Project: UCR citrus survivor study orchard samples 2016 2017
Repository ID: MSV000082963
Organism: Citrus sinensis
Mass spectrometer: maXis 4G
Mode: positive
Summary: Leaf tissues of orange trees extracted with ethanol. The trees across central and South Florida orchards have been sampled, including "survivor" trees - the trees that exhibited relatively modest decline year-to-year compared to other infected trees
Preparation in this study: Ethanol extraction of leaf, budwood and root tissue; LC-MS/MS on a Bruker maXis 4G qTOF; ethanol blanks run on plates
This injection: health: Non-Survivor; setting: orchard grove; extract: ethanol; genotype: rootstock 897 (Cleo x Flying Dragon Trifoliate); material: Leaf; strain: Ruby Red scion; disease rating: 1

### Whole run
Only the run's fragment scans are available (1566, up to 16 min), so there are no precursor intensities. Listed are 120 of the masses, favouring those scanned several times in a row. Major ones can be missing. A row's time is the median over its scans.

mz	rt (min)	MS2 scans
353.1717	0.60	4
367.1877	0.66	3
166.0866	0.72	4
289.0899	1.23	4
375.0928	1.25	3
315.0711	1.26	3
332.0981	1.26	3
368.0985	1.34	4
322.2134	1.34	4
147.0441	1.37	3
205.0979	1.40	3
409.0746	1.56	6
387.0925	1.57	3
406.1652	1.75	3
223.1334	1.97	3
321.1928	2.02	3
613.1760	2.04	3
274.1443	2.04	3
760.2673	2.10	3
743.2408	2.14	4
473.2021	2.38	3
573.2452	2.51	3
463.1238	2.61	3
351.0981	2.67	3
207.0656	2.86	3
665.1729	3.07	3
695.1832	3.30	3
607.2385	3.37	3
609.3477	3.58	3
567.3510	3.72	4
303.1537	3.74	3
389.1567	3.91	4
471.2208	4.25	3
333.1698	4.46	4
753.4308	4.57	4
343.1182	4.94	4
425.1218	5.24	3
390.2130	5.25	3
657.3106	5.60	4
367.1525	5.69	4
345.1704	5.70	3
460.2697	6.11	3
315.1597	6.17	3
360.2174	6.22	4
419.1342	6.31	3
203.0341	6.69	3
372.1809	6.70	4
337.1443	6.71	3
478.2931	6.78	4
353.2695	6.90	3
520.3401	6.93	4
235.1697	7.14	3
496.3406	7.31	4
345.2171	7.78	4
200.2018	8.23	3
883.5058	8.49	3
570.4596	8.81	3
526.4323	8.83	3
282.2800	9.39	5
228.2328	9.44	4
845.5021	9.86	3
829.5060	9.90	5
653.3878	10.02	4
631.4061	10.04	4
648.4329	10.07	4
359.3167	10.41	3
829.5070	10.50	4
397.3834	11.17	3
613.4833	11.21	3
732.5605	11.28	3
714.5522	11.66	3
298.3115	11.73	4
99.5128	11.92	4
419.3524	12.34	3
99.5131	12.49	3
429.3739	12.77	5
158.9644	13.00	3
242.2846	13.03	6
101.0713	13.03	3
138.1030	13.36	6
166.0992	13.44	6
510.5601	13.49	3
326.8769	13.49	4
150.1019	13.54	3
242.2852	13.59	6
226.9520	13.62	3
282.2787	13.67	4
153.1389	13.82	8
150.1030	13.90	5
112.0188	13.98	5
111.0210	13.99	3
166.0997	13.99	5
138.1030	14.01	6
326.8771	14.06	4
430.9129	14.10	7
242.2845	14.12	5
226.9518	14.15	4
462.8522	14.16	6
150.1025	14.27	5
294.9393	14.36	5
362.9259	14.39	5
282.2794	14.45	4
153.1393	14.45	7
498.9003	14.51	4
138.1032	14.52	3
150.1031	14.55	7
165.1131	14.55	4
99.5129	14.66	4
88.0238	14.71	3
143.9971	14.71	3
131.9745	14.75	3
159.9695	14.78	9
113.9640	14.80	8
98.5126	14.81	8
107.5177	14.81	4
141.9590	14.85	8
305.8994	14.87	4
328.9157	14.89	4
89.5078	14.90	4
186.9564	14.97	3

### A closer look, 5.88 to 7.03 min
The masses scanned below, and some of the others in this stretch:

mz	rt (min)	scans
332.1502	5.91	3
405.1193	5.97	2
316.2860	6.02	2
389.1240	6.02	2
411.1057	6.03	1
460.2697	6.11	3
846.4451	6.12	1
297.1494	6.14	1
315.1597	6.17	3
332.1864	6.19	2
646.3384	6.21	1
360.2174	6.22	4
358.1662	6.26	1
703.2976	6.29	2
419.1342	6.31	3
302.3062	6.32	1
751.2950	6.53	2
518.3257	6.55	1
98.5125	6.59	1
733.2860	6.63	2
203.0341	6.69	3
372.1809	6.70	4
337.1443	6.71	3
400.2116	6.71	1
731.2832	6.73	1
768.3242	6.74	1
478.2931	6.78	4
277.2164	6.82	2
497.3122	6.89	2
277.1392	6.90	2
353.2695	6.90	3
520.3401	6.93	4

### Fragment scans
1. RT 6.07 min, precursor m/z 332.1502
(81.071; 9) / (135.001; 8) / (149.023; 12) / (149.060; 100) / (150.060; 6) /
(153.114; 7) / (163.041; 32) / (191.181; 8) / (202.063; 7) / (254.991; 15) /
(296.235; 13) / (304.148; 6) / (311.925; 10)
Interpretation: Composition C18H22NO5+; not identified further. Estimated probability 0.93.
Peaks:
149.060 C9H9O2+
81.071 C6H9+

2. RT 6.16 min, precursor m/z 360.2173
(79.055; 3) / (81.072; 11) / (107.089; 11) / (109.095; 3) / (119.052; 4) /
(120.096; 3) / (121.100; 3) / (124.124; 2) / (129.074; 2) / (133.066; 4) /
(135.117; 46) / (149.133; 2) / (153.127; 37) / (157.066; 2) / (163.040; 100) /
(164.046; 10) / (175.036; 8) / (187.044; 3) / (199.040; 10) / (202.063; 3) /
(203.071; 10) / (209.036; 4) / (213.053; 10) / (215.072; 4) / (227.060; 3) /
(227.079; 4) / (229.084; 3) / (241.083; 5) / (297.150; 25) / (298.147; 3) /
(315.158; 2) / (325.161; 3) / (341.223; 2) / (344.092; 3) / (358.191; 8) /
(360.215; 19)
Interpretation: C21H30NO4+; most likely C21H26O4 as [M+NH4]+. No structure assigned. Estimated probability 0.95.
Structure candidates for C21H26O4 [M+NH4]+, most likely first:
CCOC(C)(C)C=CCC(C)=CCOc1ccc2ccc(=O)oc2c1 (in silico), p=14%
something else, p=86%
Peaks:
360.215 precursor
297.150 C19H21O3+
203.071 C12H11O3+
163.040 C9H7O3+
153.127 C10H17O+
135.117 C10H15+

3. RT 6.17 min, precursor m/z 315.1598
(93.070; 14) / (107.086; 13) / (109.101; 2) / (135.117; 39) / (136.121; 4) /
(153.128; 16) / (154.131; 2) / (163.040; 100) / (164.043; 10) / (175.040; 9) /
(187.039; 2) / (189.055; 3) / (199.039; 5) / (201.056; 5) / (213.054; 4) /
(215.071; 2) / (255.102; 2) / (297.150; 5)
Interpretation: Composition C19H23O4+; not identified further. Estimated probability 1.00.
Peaks:
297.150 C19H21O3+ (H2O lost)
201.056 C12H9O3+
199.039 C12H7O3+
175.040 C10H7O3+
163.040 C9H7O3+
153.128 C10H17O+
135.117 C10H15+
107.086 C8H11+
93.070 C7H9+

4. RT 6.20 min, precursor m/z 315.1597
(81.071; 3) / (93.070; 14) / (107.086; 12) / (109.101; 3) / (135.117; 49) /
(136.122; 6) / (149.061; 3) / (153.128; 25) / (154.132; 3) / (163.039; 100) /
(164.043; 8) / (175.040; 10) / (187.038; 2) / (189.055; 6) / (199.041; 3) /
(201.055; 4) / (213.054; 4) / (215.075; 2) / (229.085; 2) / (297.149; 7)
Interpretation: Composition C19H23O4+; not identified further. Estimated probability 1.00.
Peaks:
297.149 C19H21O3+ (H2O lost)
201.055 C12H9O3+
189.055 C11H9O3+
175.040 C10H7O3+
163.039 C9H7O3+
153.128 C10H17O+
135.117 C10H15+
107.086 C8H11+
93.070 C7H9+

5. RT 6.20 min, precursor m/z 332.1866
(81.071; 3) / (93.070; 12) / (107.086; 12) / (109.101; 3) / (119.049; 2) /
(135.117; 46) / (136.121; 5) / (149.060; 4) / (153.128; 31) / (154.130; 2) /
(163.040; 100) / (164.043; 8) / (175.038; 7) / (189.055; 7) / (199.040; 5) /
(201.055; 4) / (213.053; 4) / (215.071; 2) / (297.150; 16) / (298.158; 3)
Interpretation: C19H26NO4+; most likely C19H22O4 as [M+NH4]+. No structure assigned. Estimated probability 0.99.
Structure candidates for C19H22O4 [M+NH4]+, most likely first:
CC(=CCOc1ccc2ccc(=O)oc2c1)CCC1OC1(C)C, p=10%
C=C(C)C(O)CCC(C)=CCOc1ccc2ccc(=O)oc2c1, p=3%
something else, p=87%
Peaks:
297.150 C19H21O3+ (H2O + NH3 lost)
189.055 C11H9O3+
163.040 C9H7O3+
153.128 C10H17O+
135.117 C10H15+
107.086 C8H11+
93.070 C7H9+

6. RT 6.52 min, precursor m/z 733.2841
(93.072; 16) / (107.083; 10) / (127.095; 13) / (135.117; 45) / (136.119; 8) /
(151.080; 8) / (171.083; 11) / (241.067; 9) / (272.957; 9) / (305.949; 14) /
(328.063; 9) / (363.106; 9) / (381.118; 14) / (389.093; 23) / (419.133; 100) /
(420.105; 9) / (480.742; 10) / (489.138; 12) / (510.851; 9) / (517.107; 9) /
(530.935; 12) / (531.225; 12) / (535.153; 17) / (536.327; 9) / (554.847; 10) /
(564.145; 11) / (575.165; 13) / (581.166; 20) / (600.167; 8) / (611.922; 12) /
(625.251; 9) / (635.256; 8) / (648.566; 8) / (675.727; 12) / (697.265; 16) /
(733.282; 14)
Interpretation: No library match. No confident formula. Losses from the precursor: 2 H2O to 697.265. Fragments with one fitting formula: 135.117 C10H15+.

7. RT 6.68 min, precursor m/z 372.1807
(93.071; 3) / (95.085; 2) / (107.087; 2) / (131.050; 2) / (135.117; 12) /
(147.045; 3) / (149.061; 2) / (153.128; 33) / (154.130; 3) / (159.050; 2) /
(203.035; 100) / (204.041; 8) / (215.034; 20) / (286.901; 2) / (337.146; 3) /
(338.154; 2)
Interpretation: C21H26NO5+; most likely C21H22O5 as [M+NH4]+. No structure assigned. Estimated probability 0.97. Class: Coumarins and derivatives.
Structure candidates for C21H22O5 [M+NH4]+, most likely first:
Epoxybergamottin, CC(=CCOc1c2ccoc2cc2oc(=O)ccc12)CCC1OC1(C)C, p=17%
something else, p=83%
Peaks:
215.034 C12H7O4+
203.035 C11H7O4+
153.128 C10H17O+
135.117 C10H15+

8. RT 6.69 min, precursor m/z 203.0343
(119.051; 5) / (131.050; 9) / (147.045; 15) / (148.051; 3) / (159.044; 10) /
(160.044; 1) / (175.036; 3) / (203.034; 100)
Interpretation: Composition C11H7O4+; not identified further. Estimated probability 1.00. Class: Coumarins and derivatives.
Peaks:
203.034 precursor
159.044 C10H7O2+ (CO2 lost)
147.045 C9H7O2+ (C2O2 lost)
131.050 C9H7O+ (C2O3 lost)

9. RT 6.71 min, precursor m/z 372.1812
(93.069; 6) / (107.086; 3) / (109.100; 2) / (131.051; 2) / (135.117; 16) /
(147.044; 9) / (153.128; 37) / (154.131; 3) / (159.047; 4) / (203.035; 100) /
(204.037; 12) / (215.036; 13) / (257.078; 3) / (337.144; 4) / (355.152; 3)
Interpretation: C21H26NO5+; most likely C21H22O5 as [M+NH4]+. No structure assigned. Estimated probability 0.99. Class: Coumarins and derivatives.
Structure candidates for C21H22O5 [M+NH4]+, most likely first:
Epoxybergamottin, CC(=CCOc1c2ccoc2cc2oc(=O)ccc12)CCC1OC1(C)C, p=17%
something else, p=83%
Peaks:
337.144 C21H21O4+ (H2O + NH3 lost)
215.036 C12H7O4+
203.035 C11H7O4+
153.128 C10H17O+
147.044 C9H7O2+
135.117 C10H15+
93.069 C7H9+

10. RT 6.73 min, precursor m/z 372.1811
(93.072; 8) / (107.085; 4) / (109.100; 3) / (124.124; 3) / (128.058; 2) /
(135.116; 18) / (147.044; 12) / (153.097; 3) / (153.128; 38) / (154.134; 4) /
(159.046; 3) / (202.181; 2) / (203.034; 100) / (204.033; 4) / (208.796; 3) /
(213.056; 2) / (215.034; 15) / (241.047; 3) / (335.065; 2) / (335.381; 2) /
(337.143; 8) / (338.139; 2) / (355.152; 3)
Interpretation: C21H26NO5+; most likely C21H22O5 as [M+NH4]+. No structure assigned. Estimated probability 0.97. Class: Coumarins and derivatives.
Structure candidates for C21H22O5 [M+NH4]+, most likely first:
Epoxybergamottin, CC(=CCOc1c2ccoc2cc2oc(=O)ccc12)CCC1OC1(C)C, p=17%
something else, p=83%
Peaks:
337.143 C21H21O4+ (H2O + NH3 lost)
215.034 C12H7O4+
203.034 C11H7O4+
153.128 C10H17O+
147.044 C9H7O2+

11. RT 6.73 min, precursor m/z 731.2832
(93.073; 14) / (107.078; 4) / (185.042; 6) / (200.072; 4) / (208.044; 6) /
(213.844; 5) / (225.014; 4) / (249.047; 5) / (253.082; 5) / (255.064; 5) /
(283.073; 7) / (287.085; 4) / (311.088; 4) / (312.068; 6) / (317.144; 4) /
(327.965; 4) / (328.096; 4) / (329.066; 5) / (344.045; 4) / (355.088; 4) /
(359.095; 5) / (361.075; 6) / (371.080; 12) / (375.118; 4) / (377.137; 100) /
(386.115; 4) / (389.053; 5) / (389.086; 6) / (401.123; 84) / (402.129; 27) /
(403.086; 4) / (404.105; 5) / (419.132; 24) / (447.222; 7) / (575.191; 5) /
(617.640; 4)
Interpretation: Elutes with scan 7, and the two masses fit one molecule, C21H22O5, as [M+NH4]+ there and [2M+Na]+ here. That would make the ion C42H44NaO10+.
Peaks:
389.053 C18H13O10+
377.137 C21H22NaO5+
371.080 C19H15O8+
317.144 C11H25O10+
283.073 C18H12NaO2+
255.064 C13H12NaO4+
185.042 C6H10NaO5+

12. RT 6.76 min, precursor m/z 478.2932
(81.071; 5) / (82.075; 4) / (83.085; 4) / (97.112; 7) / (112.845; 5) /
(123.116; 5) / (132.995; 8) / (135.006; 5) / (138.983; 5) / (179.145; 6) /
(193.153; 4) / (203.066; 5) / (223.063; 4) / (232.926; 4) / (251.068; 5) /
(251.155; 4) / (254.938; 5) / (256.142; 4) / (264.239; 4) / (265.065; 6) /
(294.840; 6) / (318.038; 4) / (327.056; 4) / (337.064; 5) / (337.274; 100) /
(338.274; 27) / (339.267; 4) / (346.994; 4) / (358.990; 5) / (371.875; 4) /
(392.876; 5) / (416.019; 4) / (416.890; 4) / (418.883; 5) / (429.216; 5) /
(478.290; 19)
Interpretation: lysophosphatidylethanolamine; LPE 18:2; C23H44NO7P; [M+H]+. The chain is known only by its carbons and double bonds.
Peaks:
478.290 precursor
337.274 C21H37O3+
251.068 C9H16O6P+
179.145 C12H19O+
83.085 C6H11+

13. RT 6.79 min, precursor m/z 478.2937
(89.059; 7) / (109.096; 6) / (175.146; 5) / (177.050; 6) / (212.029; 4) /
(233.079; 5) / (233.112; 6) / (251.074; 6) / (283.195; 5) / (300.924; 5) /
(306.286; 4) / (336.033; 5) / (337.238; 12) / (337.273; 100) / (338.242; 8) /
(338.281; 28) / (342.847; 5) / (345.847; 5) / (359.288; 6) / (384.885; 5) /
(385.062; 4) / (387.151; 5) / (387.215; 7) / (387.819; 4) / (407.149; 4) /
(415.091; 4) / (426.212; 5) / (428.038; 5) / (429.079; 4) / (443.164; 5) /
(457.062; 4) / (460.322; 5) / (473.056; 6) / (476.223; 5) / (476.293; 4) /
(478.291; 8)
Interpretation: Level 3: LPE 18:2 | C23H44NO7P | [M+H]+. Double-bond position and branching are not determined.
Peaks:
478.291 precursor
337.273 C21H37O3+
337.238 C20H33O4+
233.079 C6H18O7P+

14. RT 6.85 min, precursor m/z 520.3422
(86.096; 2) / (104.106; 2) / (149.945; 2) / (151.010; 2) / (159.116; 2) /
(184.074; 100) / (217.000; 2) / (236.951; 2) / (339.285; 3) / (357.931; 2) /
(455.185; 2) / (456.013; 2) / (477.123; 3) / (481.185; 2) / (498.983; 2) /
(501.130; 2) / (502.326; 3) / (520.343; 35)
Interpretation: lysophosphatidylcholine; LPC 18:2; C26H50NO7P; [M+H]+. The chain is known only by its carbons and double bonds.
Peaks:
520.343 precursor
184.074 C5H15NO4P+

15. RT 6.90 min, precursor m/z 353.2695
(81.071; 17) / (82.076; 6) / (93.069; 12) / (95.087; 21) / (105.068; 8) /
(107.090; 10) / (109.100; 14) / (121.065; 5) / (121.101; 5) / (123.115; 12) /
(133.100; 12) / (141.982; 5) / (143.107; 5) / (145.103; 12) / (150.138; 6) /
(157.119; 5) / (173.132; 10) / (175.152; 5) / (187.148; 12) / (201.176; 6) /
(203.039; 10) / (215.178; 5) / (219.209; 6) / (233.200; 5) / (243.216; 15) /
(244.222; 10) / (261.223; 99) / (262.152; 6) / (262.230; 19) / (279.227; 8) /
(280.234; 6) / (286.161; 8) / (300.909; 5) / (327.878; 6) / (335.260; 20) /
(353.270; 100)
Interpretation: Composition C21H37O4+; not identified further. Estimated probability 0.99.
Peaks:
353.270 precursor
335.260 C21H35O3+ (H2O lost)
262.230 C18H30O+•
261.223 C18H29O+ (C3H8O3 lost)
173.132 C13H17+
145.103 C11H13+
143.107 C8H15O2+
121.101 C9H13+
121.065 C8H9O+
95.087 C7H11+
93.069 C7H9+
81.071 C6H9+

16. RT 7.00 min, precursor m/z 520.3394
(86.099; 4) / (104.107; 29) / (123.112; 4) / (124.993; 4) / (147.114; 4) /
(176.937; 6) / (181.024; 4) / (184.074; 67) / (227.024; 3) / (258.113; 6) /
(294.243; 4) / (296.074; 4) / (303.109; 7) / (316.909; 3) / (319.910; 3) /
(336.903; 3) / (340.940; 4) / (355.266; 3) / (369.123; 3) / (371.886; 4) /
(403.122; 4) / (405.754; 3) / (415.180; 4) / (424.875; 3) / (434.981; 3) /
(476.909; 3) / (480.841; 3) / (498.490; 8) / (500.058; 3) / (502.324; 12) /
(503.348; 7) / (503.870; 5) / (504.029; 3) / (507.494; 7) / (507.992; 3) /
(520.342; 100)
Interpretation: Level 3: LPC 18:2 | C26H50NO7P | [M+H]+.
Peaks:
520.342 precursor
355.266 C24H35O2+
294.243 C18H32NO2+
184.074 C5H15NO4P+
104.107 C5H14NO+

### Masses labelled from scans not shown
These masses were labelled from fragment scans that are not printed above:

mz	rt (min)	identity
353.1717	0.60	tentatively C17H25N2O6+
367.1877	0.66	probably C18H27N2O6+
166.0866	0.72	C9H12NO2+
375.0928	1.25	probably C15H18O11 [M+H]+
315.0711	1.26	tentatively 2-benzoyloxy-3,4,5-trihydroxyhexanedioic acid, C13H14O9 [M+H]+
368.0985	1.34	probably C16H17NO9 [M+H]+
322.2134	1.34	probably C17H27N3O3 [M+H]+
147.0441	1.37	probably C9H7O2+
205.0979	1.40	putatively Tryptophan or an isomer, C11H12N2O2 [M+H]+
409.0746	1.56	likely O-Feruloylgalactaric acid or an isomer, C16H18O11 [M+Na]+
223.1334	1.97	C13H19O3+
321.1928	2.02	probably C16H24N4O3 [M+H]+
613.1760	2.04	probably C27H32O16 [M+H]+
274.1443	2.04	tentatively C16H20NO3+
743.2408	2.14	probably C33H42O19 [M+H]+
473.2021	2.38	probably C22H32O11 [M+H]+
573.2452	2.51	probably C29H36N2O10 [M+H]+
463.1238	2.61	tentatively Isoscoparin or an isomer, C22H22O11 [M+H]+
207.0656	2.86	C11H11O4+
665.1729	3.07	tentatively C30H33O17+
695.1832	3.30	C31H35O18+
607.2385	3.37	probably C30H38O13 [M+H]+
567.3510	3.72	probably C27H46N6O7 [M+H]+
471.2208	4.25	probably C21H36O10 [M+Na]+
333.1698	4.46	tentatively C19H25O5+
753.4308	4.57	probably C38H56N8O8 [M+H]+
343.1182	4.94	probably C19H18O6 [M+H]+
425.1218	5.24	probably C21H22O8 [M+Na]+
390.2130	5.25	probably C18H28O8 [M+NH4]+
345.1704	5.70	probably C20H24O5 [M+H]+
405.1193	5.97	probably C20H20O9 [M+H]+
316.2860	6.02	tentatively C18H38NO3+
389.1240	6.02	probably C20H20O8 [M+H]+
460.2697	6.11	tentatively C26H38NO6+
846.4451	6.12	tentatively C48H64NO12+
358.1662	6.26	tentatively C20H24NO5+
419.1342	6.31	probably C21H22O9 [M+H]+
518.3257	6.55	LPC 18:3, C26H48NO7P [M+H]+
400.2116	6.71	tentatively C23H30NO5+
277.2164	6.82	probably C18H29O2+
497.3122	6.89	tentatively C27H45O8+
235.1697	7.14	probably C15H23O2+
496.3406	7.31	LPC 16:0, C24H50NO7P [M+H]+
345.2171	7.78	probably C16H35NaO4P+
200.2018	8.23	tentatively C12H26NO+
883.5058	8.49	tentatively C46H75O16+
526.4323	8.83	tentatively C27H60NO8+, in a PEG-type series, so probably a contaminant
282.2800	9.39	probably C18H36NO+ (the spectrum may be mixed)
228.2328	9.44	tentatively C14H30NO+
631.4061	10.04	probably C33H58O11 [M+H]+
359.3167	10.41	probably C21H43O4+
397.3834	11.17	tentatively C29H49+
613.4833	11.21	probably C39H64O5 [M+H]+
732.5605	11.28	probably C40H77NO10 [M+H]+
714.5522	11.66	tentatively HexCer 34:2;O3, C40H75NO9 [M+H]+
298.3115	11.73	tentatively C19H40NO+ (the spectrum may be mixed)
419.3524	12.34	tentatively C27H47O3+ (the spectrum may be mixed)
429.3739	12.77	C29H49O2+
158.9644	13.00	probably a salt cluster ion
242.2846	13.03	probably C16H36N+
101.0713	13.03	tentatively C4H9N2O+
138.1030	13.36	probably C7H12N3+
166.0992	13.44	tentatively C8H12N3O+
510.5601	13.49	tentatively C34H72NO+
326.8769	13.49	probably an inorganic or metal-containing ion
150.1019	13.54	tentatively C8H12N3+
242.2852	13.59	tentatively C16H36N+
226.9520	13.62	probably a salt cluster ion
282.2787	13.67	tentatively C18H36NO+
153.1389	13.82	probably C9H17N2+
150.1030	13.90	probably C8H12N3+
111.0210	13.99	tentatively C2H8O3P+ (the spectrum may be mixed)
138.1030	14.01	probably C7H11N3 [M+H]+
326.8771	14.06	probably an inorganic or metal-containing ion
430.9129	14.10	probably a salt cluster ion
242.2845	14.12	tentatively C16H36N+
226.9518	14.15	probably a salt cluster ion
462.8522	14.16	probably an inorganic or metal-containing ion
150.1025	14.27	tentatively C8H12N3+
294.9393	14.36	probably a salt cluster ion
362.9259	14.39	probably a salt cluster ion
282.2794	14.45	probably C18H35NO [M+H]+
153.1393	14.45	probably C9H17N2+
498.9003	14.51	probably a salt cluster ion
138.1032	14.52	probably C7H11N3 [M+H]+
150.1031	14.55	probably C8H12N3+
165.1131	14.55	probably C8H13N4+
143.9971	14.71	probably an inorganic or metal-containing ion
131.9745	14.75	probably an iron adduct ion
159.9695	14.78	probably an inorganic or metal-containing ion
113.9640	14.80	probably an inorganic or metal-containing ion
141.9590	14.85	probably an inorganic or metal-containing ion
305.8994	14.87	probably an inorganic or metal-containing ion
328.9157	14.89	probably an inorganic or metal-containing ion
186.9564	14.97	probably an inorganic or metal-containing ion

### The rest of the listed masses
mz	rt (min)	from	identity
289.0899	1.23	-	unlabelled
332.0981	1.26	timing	probably [M+NH4]+ of the molecule that gives 315.0711 (C13H14O9)
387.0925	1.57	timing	probably [M+H]+ of the molecule that gives 409.0746 (likely O-Feruloylgalactaric acid or an isomer)
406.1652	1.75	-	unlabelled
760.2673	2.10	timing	probably [M+NH4]+ of the molecule that gives 743.2408 (C33H42O19)
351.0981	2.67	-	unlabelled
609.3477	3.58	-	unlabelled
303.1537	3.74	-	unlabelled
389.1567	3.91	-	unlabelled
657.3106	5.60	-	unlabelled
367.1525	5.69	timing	probably [M+Na]+ of the molecule that gives 345.1704 (C20H24O5)
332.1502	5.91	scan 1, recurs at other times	C18H22NO5+ (perhaps background, or a peak's tail)
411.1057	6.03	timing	probably [M+Na]+ of the molecule that gives 389.1240 (C20H20O8)
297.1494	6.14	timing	probably [M+H-H2O]+ of the molecule that gives 332.1864 (C19H22O4)
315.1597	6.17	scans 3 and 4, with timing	probably [M+H]+ of the molecule that gives 332.1864 (C19H22O4)
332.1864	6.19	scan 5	probably C19H22O4 [M+NH4]+
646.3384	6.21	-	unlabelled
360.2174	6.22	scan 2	probably C21H26O4 [M+NH4]+
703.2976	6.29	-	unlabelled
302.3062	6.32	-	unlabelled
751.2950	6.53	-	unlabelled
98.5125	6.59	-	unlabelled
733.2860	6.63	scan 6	unlabelled
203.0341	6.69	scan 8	C11H7O4+
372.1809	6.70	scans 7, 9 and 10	probably C21H22O5 [M+NH4]+
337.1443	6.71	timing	probably [M+H-H2O]+ of the molecule that gives 372.1809 (C21H22O5)
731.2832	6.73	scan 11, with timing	probably [2M+Na]+ of the molecule that gives 372.1809 (C21H22O5)
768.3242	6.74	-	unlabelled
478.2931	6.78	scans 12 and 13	LPE 18:2, C23H44NO7P [M+H]+
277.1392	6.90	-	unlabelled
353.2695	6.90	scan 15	C21H37O4+
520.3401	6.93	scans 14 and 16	LPC 18:2, C26H50NO7P [M+H]+
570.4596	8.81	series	probably a PEG-type polymer or detergent, in a series with steps of C2H4O
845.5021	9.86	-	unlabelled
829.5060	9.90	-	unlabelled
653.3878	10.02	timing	probably [M+Na]+ of the molecule that gives 631.4061 (C33H58O11)
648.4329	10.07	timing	probably [M+NH4]+ of the molecule that gives 631.4061 (C33H58O11)
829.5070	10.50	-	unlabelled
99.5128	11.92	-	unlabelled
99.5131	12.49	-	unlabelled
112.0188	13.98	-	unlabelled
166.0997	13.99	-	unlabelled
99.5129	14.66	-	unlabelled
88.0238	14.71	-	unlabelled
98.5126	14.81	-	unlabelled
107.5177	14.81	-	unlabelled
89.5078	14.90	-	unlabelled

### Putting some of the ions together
- At 1.26 min, 2 masses probably come from one molecule, tentatively 2-benzoyloxy-3,4,5-trihydroxyhexanedioic acid (C13H14O9): 315.0711 [M+H]+ and 332.0981 [M+NH4]+.
- At 1.56 min, 2 masses probably come from one molecule, likely O-Feruloylgalactaric acid or an isomer (C16H18O11): 409.0746 [M+Na]+ and 387.0925 [M+H]+.
- At 2.14 min, 2 masses probably come from one molecule, C33H42O19: 743.2408 [M+H]+ and 760.2673 [M+NH4]+.
- At 5.70 min, 2 masses probably come from one molecule, C20H24O5: 345.1704 [M+H]+ and 367.1525 [M+Na]+.
- At 6.02 min, 2 masses probably come from one molecule, C20H20O8: 389.1240 [M+H]+ and 411.1057 [M+Na]+.
- At 6.19 min, 3 masses probably come from one molecule, C19H22O4: 332.1864 [M+NH4]+, 315.1597 [M+H]+ and 297.1494 [M+H-H2O]+.
- At 6.70 min, 3 masses probably come from one molecule, C21H22O5: 372.1809 [M+NH4]+, 337.1443 [M+H-H2O]+ and 731.2832 [2M+Na]+.
- At 10.04 min, 3 masses probably come from one molecule, C33H58O11: 631.4061 [M+H]+, 653.3878 [M+Na]+ and 648.4329 [M+NH4]+.